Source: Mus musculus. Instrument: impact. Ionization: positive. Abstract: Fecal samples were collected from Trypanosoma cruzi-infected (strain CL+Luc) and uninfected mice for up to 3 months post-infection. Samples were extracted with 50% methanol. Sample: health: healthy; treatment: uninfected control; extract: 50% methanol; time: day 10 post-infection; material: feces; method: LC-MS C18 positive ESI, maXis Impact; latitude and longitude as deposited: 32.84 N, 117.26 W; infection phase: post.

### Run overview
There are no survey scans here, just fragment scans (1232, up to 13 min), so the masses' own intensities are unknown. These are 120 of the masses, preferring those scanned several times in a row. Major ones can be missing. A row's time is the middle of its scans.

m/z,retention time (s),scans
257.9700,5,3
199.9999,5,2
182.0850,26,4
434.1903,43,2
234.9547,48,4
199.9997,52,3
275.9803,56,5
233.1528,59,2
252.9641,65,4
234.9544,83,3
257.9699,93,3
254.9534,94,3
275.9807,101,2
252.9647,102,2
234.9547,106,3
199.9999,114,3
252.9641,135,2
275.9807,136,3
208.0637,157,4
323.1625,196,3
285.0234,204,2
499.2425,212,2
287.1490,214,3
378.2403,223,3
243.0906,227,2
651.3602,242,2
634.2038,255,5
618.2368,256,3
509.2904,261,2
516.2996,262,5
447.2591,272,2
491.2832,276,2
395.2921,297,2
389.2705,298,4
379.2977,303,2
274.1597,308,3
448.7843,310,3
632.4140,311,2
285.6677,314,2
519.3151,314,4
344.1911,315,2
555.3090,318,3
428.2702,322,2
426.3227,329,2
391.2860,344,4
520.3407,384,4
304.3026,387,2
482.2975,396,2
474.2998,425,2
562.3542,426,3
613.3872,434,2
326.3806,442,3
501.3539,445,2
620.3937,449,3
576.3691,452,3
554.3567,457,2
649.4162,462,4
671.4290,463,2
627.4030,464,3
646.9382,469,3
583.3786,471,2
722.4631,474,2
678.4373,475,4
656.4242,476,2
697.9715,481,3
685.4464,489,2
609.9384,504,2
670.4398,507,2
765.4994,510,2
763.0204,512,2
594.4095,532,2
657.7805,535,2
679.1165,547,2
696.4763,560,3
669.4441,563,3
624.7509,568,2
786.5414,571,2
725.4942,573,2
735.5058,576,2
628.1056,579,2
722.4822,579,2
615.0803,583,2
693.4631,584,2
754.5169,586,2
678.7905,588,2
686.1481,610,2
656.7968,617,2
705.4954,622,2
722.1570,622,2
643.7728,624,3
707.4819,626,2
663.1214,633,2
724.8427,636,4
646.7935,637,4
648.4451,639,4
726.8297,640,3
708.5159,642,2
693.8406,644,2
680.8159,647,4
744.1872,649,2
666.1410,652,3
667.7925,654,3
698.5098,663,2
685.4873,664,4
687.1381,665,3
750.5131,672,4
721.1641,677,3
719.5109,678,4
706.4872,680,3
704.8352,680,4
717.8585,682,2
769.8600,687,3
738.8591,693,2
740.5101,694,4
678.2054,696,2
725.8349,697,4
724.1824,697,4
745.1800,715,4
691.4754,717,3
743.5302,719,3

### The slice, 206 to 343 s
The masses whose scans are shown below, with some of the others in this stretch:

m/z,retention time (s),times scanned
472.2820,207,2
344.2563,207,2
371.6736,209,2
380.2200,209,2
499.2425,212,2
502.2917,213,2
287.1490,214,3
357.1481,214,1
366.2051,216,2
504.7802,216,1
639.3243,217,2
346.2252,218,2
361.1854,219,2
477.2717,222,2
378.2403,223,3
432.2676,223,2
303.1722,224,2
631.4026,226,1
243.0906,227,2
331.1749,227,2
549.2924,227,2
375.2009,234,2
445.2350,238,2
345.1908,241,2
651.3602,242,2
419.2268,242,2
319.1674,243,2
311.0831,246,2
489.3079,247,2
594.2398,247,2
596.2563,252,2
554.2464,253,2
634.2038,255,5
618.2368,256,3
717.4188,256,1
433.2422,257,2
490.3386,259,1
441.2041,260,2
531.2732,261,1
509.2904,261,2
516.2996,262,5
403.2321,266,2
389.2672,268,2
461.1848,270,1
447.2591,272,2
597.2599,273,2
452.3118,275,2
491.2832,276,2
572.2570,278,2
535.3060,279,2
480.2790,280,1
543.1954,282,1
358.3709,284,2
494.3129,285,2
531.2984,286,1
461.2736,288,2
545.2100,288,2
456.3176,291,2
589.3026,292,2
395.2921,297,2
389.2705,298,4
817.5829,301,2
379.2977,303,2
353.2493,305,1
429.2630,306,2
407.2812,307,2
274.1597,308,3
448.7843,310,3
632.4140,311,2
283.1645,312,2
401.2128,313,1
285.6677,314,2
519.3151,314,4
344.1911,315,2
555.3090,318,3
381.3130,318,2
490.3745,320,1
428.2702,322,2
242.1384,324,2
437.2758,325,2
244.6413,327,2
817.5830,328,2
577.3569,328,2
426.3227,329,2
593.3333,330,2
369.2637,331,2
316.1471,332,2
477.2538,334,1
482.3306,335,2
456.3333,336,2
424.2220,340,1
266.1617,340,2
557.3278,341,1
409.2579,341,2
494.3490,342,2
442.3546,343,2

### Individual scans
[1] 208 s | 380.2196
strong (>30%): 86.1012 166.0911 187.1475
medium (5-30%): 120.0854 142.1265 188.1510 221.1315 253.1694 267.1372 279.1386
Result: C19H30N3O5+; most likely C19H29N3O5 as [M+H]+. No structure assigned.

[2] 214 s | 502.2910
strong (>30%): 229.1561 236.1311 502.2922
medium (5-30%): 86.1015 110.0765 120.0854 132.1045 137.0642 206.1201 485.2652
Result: C27H40N3O6+; most likely C27H39N3O6 as [M+H]+. No structure assigned. (p = 0.76).
Structure candidates for C27H39N3O6 [M+H]+, most likely first:
COc1cc(CCC(=O)NCCCCNCCCNC(=O)CCc2ccc(O)c(OC)c2)ccc1O (in silico) 7%
COc1cc(CCC(=O)NCCCCN(CCCN)C(=O)CCc2ccc(O)c(OC)c2)ccc1O (in silico) 4%
COc1ccc(CCC(=O)NCCCCNCCCNC(=O)CCc2ccc(OC)c(O)c2)cc1O (in silico) 3%
not listed 86%
Peak assignments:
502.2922 = C27H40N3O6+ precursor
485.2652 = C27H37N2O6+ (loss of NH3)
236.1311 = C13H18NO3+
229.1561 = C11H21N2O3+
206.1201 = C12H16NO2+
132.1045 = C6H14NO2+

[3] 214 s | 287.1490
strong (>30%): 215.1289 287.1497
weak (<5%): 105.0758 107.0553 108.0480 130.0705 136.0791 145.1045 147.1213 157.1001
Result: C12H24NaO6+; most likely C12H24O6 as [M+Na]+. No structure assigned. (p = 0.84). Likely class: Carboxylic acids and derivatives. This scan alone may not settle the call.
Structure candidates for C12H24O6 [M+Na]+, most likely first:
3-[2-[2-(2-propoxyethoxy)ethoxy]ethoxy]propanoic acid, CCCOCCOCCOCCOCCC(=O)O 39%
not listed 61%
Peak assignments:
287.1497 = C12H24NaO6+ precursor
145.1045 = C11H13+

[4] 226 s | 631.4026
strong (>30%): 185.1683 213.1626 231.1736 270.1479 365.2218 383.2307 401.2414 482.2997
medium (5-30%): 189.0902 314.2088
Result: Unassigned.

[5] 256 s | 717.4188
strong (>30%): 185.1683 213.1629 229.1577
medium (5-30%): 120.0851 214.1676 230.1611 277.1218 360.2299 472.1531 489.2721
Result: C36H57N6O9+; most likely C36H56N6O9 as [M+H]+. No structure assigned. This scan alone may not settle the call. (p = 0.90).
Peak assignments:
229.1577 = C11H21N2O3+
213.1629 = C11H21N2O2+
185.1683 = C10H21N2O+

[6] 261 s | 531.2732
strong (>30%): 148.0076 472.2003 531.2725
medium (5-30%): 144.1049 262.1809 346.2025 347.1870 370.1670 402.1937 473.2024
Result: C23H44N2NaO8S+; most likely C23H44N2O8S as [M+Na]+. No structure assigned. (p = 0.88).
Structure candidates for C23H44N2O8S [M+Na]+, most likely first:
C[N+](C)(C)CC(CC(=O)[O-])OC(=O)CCCCCCCCCCCCC(=O)NCCS(=O)(=O)O (in silico) 20%
not listed 80%
Peak assignments:
531.2725 = C23H44N2NaO8S+ precursor
472.2003 = C20H35NNaO8S+ (loss of C3H9N)
370.1670 = C16H29NNaO5S+ (loss of C7H15NO3)
148.0076 = C4H6NO3S+
144.1049 = C7H14NO2+

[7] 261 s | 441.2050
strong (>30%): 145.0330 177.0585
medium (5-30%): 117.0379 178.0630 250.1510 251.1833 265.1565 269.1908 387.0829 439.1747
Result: [M+H]+ of C24H28N2O6, probably Diferuloyl putrescine, COc1cc(C=CC(=O)NCCCCNC(=O)C=Cc2ccc(O)c(OC)c2)ccc1O. This scan alone may not settle the call. (p = 0.78).
Structure candidates for C24H28N2O6 [M+H]+, most likely first:
Diferuloyl putrescine, COc1cc(C=CC(=O)NCCCCNC(=O)C=Cc2ccc(O)c(OC)c2)ccc1O 78%
not listed 22%
Peak assignments:
265.1565 = C14H21N2O3+ (*NCCCCNC(=O)C=Cc1ccc(O)c(OC)c1)
251.1833 = C19H23+ (loss of C5H6N2O6)

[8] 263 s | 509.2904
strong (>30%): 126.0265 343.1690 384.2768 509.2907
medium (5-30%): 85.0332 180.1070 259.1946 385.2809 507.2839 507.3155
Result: Appears at about the same time as scan 6, and together they fit one molecule, C23H44N2O8S, as [M+Na]+ there and [M+H]+ here. So this ion is probably C23H45N2O8S+.
Structure candidates for C23H44N2O8S [M+H]+, most likely first:
C[N+](C)(C)CC(CC(=O)[O-])OC(=O)CCCCCCCCCCCCC(=O)NCCS(=O)(=O)O (in silico) 23%
not listed 77%
Peak assignments:
509.2907 = C23H45N2O8S+ precursor
384.2768 = C21H38NO5+ (loss of C2H7NO3S)
259.1946 = C14H27O4+
180.1070 = C7H18NO2S+

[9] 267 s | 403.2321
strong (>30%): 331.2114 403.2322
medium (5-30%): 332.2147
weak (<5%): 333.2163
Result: C18H36NaO8+; most likely C18H36O8 as [M+Na]+. No structure assigned. (p = 0.85)

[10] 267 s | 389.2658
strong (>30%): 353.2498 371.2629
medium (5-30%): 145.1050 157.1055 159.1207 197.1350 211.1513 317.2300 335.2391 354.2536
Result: C24H37O4+; most likely C24H36O4 as [M+H]+. No structure assigned. This scan alone may not settle the call. (p = 0.80).
Peak assignments:
371.2629 = C24H35O3+ (loss of H2O)
353.2498 = C24H33O2+ (loss of 2 H2O)
335.2391 = C24H31O+ (loss of 3 H2O)
317.2300 = C24H29+
211.1513 = C16H19+ (loss of C8H18O4)
197.1350 = C15H17+ (loss of C9H20O4)

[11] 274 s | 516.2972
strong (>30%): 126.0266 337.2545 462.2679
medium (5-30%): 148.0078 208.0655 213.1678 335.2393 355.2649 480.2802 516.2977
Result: Ion formula probably C26H46NO7S+. (p = 0.60).
Peak assignments:
480.2802 = C26H42NO5S+ (loss of 2 H2O)
355.2649 = C24H35O2+
337.2545 = C24H33O+
335.2393 = C24H31O+
208.0655 = C7H14NO4S+
148.0078 = C4H6NO3S+

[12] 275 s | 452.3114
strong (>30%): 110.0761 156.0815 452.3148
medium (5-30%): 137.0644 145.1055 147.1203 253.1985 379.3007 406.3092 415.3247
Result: Composition C24H42N3O5+; not identified further. This scan alone may not settle the call.

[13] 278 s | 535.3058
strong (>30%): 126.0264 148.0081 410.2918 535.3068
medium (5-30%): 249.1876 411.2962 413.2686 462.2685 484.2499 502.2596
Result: Ion formula probably C25H47N2O8S+. (p = 0.64).
Structure candidates for C25H46N2O8S [M+H]+, most likely first:
C[N+](C)(C)CC(CC(=O)[O-])OC(=O)CCCCCCCC=CCCCCCC(=O)NCCS(=O)(=O)O (in silico) 22%
not listed 78%
Peak assignments:
249.1876 = C16H25O2+
148.0081 = C4H6NO3S+

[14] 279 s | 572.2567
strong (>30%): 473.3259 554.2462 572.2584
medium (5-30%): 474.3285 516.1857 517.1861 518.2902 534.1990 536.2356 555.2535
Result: Neutral losses: H2O to 554.2462, 2 H2O to 536.2356.

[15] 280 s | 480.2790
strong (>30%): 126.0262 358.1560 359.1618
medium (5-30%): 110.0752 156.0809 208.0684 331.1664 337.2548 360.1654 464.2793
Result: Ion formula probably C26H42NO5S+. Some main peaks are unassigned, so the spectrum may be mixed.

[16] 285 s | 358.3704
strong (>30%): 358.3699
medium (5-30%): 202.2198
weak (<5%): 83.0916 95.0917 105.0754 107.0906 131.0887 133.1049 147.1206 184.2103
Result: Composition C22H48NO2+; not identified further. This scan alone may not settle the call.

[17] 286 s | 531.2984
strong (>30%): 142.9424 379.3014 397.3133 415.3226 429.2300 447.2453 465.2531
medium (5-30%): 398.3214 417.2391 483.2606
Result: Ion formula probably C27H47O8S+.

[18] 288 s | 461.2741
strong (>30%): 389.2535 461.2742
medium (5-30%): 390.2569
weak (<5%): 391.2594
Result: C21H42NaO9+; most likely C21H42O9 as [M+Na]+. No structure assigned. (p = 0.78).
Structure candidates for C21H42O9 [M+Na]+, most likely first:
CC(O)COC(C)COC(C)COC(C)COC(C)COC(C)COCCC(=O)O 24%
CC(O)COC(C)COC(C)COC(C)COC(C)COC(C)COC(C)C(=O)O (in silico) 11%
not listed 65%

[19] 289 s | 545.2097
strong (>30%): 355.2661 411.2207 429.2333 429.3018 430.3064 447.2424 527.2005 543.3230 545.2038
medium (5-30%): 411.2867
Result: Neutral losses: H2O to 527.2005.

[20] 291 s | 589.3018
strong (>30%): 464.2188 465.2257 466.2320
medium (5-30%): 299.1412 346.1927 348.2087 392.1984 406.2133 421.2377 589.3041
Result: C33H41N4O6+; most likely C33H40N4O6 as [M+H]+. No structure assigned. (p = 0.87).
Structure candidates for C33H40N4O6 [M+H]+, most likely first:
CC=C1C(=CC2=NC(=Cc3[nH]c(CC4NC(=O)C(CC)=C4C)c(C)c3CCC(=O)O)C(CCC(=O)O)=C2C)NC(=O)C1C (in silico) 13%
not listed 87%
Peak assignments:
589.3041 = C33H41N4O6+ precursor
465.2257 = C30H29N2O3+
464.2188 = C26H30N3O5+ (loss of C7H11NO)
348.2087 = C22H26N3O+

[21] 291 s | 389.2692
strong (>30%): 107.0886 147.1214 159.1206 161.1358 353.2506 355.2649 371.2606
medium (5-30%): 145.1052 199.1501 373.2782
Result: Composition C24H37O4+; not identified further.

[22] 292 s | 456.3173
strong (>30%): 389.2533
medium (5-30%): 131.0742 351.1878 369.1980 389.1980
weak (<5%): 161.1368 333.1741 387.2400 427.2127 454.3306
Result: Comes out with scan 18, and together they fit one molecule, C21H42O9, as [M+Na]+ there and [M+NH4]+ here. So this ion is probably C21H46NO9+.

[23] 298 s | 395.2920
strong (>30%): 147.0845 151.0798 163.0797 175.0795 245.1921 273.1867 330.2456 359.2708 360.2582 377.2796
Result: Composition C22H39N2O4+; not identified further. This scan alone may not settle the call.

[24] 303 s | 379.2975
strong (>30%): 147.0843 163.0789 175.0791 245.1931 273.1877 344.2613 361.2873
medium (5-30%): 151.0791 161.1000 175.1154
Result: Ion formula probably C22H39N2O3+. (p = 0.54).
Peak assignments:
361.2873 = C22H37N2O2+ (loss of H2O)
344.2613 = C22H34NO2+ (loss of H2O + NH3)
245.1931 = C17H25O+ (loss of C5H14N2O2)
175.1154 = C12H15O+
175.0791 = C11H11O2+
163.0789 = C10H11O2+

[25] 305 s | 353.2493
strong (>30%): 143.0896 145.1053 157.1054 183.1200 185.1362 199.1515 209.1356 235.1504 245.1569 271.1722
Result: Ion formula probably C24H33O2+. This scan alone may not settle the call. (p = 0.87).
Peak assignments:
271.1722 = C18H23O2+ (loss of C6H10)
245.1569 = C16H21O2+ (loss of C8H12)
235.1504 = C18H19+ (loss of C6H14O2)
209.1356 = C16H17+ (loss of C8H16O2)
199.1515 = C15H19+ (loss of C9H14O2)
185.1362 = C14H17+ (loss of C10H16O2)
183.1200 = C14H15+ (loss of C10H18O2)

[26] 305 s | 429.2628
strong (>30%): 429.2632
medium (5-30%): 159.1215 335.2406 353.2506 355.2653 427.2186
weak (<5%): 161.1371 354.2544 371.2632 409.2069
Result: C24H38NaO5+; most likely C24H38O5 as [M+Na]+. No structure assigned.

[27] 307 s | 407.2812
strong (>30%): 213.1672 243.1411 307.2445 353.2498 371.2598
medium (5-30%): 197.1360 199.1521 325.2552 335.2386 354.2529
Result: Appears at about the same time as scan 26, and together they fit one molecule, C24H38O5, as [M+Na]+ there and [M+H]+ here. Putatively 3-alpha-7-beta-12-keto (C24H38O5, [M+H]+): CC(CCC(=O)O)C1CCC2C3C(O)CC4CC(O)CCC4(C)C3CC(=O)C12C.
Peak assignments:
371.2598 = C24H35O3+ (loss of 2 H2O)
353.2498 = C24H33O2+ (loss of 3 H2O)
335.2386 = C24H31O+
325.2552 = C23H33O+
307.2445 = C23H31+
213.1672 = C16H21+ (loss of C8H18O5)
199.1521 = C15H19+
197.1360 = C15H17+

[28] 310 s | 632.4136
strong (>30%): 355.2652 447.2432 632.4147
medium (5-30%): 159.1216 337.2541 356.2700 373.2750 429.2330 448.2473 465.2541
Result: Candidate ion formulas, none certain: C31H58N3O10+, score 0.22.

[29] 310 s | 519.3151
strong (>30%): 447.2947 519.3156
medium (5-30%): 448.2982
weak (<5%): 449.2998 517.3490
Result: C24H48NaO10+; most likely C24H48O10 as [M+Na]+. No structure assigned. (p = 0.85).
Structure candidates for C24H48O10 [M+Na]+, most likely first:
CC(O)COC(C)COC(C)COC(C)COC(C)COC(C)COC(C)COCCC(=O)O 22%
CC(O)COC(C)COC(C)COC(C)COC(C)COC(C)COC(C)COC(C)C(=O)O (in silico) 4%
CCCCCCCOCCOCCOCCOCCOCCOCCOCCOCCC(=O)O 3%
CC(CO)OCC(C)OCC(C)OCC(C)OCC(C)OCC(C)OCC(C)OCCC(=O)O (in silico) 3%
not listed 68%
Peak assignments:
519.3156 = C24H48NaO10+ precursor
447.2947 = C21H44NaO8+ (loss of C3H4O2)

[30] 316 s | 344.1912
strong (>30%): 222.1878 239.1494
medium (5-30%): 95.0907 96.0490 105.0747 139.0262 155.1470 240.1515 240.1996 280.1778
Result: Candidate ion formulas, none certain: C17H30NO4S+, score 0.45.

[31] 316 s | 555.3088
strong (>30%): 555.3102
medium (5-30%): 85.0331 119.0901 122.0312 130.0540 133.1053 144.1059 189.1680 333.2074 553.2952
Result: Not annotated.

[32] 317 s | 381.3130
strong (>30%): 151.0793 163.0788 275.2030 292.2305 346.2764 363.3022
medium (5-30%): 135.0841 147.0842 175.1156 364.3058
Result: Ion formula probably C22H41N2O3+. (p = 0.55).
Peak assignments:
363.3022 = C22H39N2O2+ (loss of H2O)
346.2764 = C22H36NO2+ (loss of H2O + NH3)
292.2305 = C18H30NO2+ (loss of C4H11NO)
175.1156 = C12H15O+
163.0788 = C10H11O2+

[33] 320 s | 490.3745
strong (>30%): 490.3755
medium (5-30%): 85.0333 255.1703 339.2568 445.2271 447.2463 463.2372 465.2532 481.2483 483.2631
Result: Unassigned.

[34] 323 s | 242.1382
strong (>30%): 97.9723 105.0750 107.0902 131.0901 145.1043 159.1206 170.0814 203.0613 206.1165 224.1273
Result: Ion formula probably C12H20NO4+. Some main peaks are unassigned, so the spectrum may be mixed.

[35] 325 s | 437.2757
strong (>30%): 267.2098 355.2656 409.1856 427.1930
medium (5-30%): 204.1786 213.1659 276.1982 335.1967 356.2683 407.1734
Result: Not annotated.

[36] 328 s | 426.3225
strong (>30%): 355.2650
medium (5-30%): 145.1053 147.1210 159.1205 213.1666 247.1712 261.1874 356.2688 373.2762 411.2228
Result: [M+NH4]+ of C24H40O5; probably cholic acid, CC(CCC(=O)O)C1CCC2C3C(O)CC4CC(O)CCC4(C)C3CC(O)C12C or a near isomer. (p = 0.72). Likely class: Steroids and steroid derivatives. This scan alone may not settle the call.
Structure candidates for C24H40O5 [M+NH4]+, most likely first:
cholic acid, CC(CCC(=O)O)C1CCC2C3C(O)CC4CC(O)CCC4(C)C3CC(O)C12C 10%
1,3,12-Trihydroxycholan-24-oic acid, CC(CCC(=O)O)C1CCC2C3CCC4CC(O)CC(O)C4(C)C3CC(O)C12C 5%
CC(CCC(=O)O)C1CC(O)C2C3CCC4CC(O)CCC4(C)C3C(O)CC12C 3%
not listed 82%
Peak assignments:
373.2762 = C24H37O3+ (loss of 2 H2O + NH3)
355.2650 = C24H35O2+
213.1666 = C16H21+

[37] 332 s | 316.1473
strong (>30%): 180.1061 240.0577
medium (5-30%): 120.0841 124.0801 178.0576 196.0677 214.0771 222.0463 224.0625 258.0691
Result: Likely calcium adduct ion: CaC13H26NO5+. (p = 0.51)

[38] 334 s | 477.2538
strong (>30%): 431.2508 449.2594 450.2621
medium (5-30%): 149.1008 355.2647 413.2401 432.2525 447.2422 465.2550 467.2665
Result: Neutral losses: CO to 449.2594, CH2O2 to 431.2508, CH2O2 + H2O to 413.2401.

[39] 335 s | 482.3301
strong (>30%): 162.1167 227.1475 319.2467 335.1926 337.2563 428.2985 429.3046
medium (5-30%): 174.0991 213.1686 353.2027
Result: Tentatively CSCCNC(=O)CCC(C)C1CCC2C3C(O)CC4CC(O)CCC4(C)C3CC(O)C12C (C27H47NO4S, [M+H]+). (p = 0.50).
Structure candidates for C27H47NO4S [M+H]+, most likely first:
CSCCNC(=O)CCC(C)C1CCC2C3C(O)CC4CC(O)CCC4(C)C3CC(O)C12C 50%
CSCCNC(=O)CCC(C)C1CCC2C3C(O)C(O)C4CC(O)CCC4(C)C3CCC12C 9%
not listed 41%
Peak assignments:
213.1686 = C13H25S+

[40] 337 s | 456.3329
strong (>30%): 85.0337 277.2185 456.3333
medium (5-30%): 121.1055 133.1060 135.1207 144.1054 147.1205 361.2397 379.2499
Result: Ion formula probably C25H46NO6+. This scan alone may not settle the call.

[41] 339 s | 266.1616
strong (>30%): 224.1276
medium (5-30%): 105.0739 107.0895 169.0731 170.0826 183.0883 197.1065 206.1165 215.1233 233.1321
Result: Unassigned.

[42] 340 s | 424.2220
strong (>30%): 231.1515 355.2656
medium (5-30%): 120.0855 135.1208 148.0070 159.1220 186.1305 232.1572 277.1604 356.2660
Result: Ion formula probably C24H30N3O4+. This scan alone may not settle the call. Some main peaks are unassigned, so the spectrum may be mixed.

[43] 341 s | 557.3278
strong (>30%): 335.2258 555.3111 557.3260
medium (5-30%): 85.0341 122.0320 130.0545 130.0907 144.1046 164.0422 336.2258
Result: Unassigned.

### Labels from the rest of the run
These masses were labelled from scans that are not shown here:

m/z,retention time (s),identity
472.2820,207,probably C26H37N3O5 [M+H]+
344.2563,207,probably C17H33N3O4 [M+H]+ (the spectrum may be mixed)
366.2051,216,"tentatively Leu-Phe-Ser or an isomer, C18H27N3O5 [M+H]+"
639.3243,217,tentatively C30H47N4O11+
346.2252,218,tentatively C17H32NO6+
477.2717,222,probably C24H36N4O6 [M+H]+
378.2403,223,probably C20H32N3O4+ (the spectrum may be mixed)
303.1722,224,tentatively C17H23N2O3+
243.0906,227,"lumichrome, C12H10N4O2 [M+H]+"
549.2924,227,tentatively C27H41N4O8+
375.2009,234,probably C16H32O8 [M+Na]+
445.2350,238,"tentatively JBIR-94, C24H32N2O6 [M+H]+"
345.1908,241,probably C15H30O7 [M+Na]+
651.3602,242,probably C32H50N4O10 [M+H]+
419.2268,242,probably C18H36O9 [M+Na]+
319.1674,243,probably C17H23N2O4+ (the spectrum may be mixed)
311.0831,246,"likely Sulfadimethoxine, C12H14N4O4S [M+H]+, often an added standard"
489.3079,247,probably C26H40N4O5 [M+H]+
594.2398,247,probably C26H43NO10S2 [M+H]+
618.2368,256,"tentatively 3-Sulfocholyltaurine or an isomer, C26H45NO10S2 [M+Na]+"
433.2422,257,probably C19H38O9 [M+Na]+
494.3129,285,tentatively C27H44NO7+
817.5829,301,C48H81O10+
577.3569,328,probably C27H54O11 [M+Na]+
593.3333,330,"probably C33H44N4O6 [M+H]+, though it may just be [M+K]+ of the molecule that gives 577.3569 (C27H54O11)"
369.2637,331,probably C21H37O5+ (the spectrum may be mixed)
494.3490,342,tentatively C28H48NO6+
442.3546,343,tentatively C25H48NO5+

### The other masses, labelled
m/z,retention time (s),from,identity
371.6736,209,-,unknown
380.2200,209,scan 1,probably C19H29N3O5 [M+H]+
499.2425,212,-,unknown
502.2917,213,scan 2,probably C27H39N3O6 [M+H]+
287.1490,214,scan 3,probably C12H24O6 [M+Na]+
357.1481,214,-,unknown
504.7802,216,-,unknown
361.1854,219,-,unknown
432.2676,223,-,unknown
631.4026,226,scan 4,unknown
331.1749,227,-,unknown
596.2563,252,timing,probably [M+H]+ of the molecule that gives 618.2368 (tentatively 3-Sulfocholyltaurine or an isomer)
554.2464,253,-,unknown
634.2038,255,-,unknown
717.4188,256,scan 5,probably C36H56N6O9 [M+H]+
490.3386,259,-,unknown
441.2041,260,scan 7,"likely Diferuloyl putrescine, C24H28N2O6 [M+H]+"
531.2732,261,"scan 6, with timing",probably [M+Na]+ of the molecule that gives 509.2904 (C23H44N2O8S)
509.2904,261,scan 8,probably C23H44N2O8S [M+H]+
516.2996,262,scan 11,tentatively C26H46NO7S+
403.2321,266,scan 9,probably C18H36O8 [M+Na]+
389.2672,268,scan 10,probably C24H36O4 [M+H]+
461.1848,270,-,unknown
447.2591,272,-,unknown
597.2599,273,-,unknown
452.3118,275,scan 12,probably C24H42N3O5+
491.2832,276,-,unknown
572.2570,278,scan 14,unknown
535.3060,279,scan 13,tentatively C25H47N2O8S+
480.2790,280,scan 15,tentatively C26H42NO5S+ (the spectrum may be mixed)
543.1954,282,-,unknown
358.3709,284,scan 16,probably C22H48NO2+
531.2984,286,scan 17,tentatively C27H47O8S+
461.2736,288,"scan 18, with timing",probably [M+Na]+ of the molecule that gives 456.3176 (C21H42O9)
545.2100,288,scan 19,unknown
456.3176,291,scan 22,probably C21H42O9 [M+NH4]+
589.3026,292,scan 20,probably C33H40N4O6 [M+H]+
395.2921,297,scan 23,probably C22H39N2O4+
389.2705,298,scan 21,probably C24H37O4+
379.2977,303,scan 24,tentatively C22H39N2O3+
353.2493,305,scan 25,tentatively C24H33O2+
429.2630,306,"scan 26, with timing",probably [M+Na]+ of the molecule that gives 407.2812 (putatively 3-alpha-7-beta-12-keto)
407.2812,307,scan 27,"putatively 3-alpha-7-beta-12-keto, C24H38O5 [M+H]+"
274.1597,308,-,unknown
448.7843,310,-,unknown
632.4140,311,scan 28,unknown
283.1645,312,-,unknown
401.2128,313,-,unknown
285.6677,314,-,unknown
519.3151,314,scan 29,probably C24H48O10 [M+Na]+
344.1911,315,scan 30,unknown
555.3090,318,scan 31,unknown
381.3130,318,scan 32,tentatively C22H41N2O3+
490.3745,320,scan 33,unknown
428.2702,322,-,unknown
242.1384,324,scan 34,tentatively C12H20NO4+ (the spectrum may be mixed)
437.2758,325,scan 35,unknown
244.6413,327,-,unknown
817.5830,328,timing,probably [2M+H]+ of the molecule that gives 426.3227 (likely cholic acid or an isomer)
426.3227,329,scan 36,"likely cholic acid or an isomer, C24H40O5 [M+NH4]+"
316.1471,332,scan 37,probably a calcium adduct ion
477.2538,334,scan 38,unknown
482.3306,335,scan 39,"tentatively CSCCNC(=O)CCC(C)C1CCC2C3C(O)CC4CC(O)CCC4(C)C3CC(O)C12C, C27H47NO4S [M+H]+"
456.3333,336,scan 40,tentatively C25H46NO6+
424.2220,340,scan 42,tentatively C24H30N3O4+ (the spectrum may be mixed)
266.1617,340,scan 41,unknown
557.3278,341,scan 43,unknown
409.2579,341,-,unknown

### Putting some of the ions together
- At 256 s, 2 masses probably come from one molecule, tentatively 3-Sulfocholyltaurine or an isomer (C26H45NO10S2): 618.2368 [M+Na]+ and 596.2563 [M+H]+.
- At 261 s, 2 masses probably come from one molecule, C23H44N2O8S: 509.2904 [M+H]+ and 531.2732 [M+Na]+.
- At 291 s, 2 masses probably come from one molecule, C21H42O9: 456.3176 [M+NH4]+ and 461.2736 [M+Na]+.
- At 307 s, 2 masses probably come from one molecule, putatively 3-alpha-7-beta-12-keto (C24H38O5): 407.2812 [M+H]+ and 429.2630 [M+Na]+.
- At 329 s, 2 masses probably come from one molecule, likely cholic acid or an isomer (C24H40O5): 426.3227 [M+NH4]+ and 817.5830 [2M+H]+.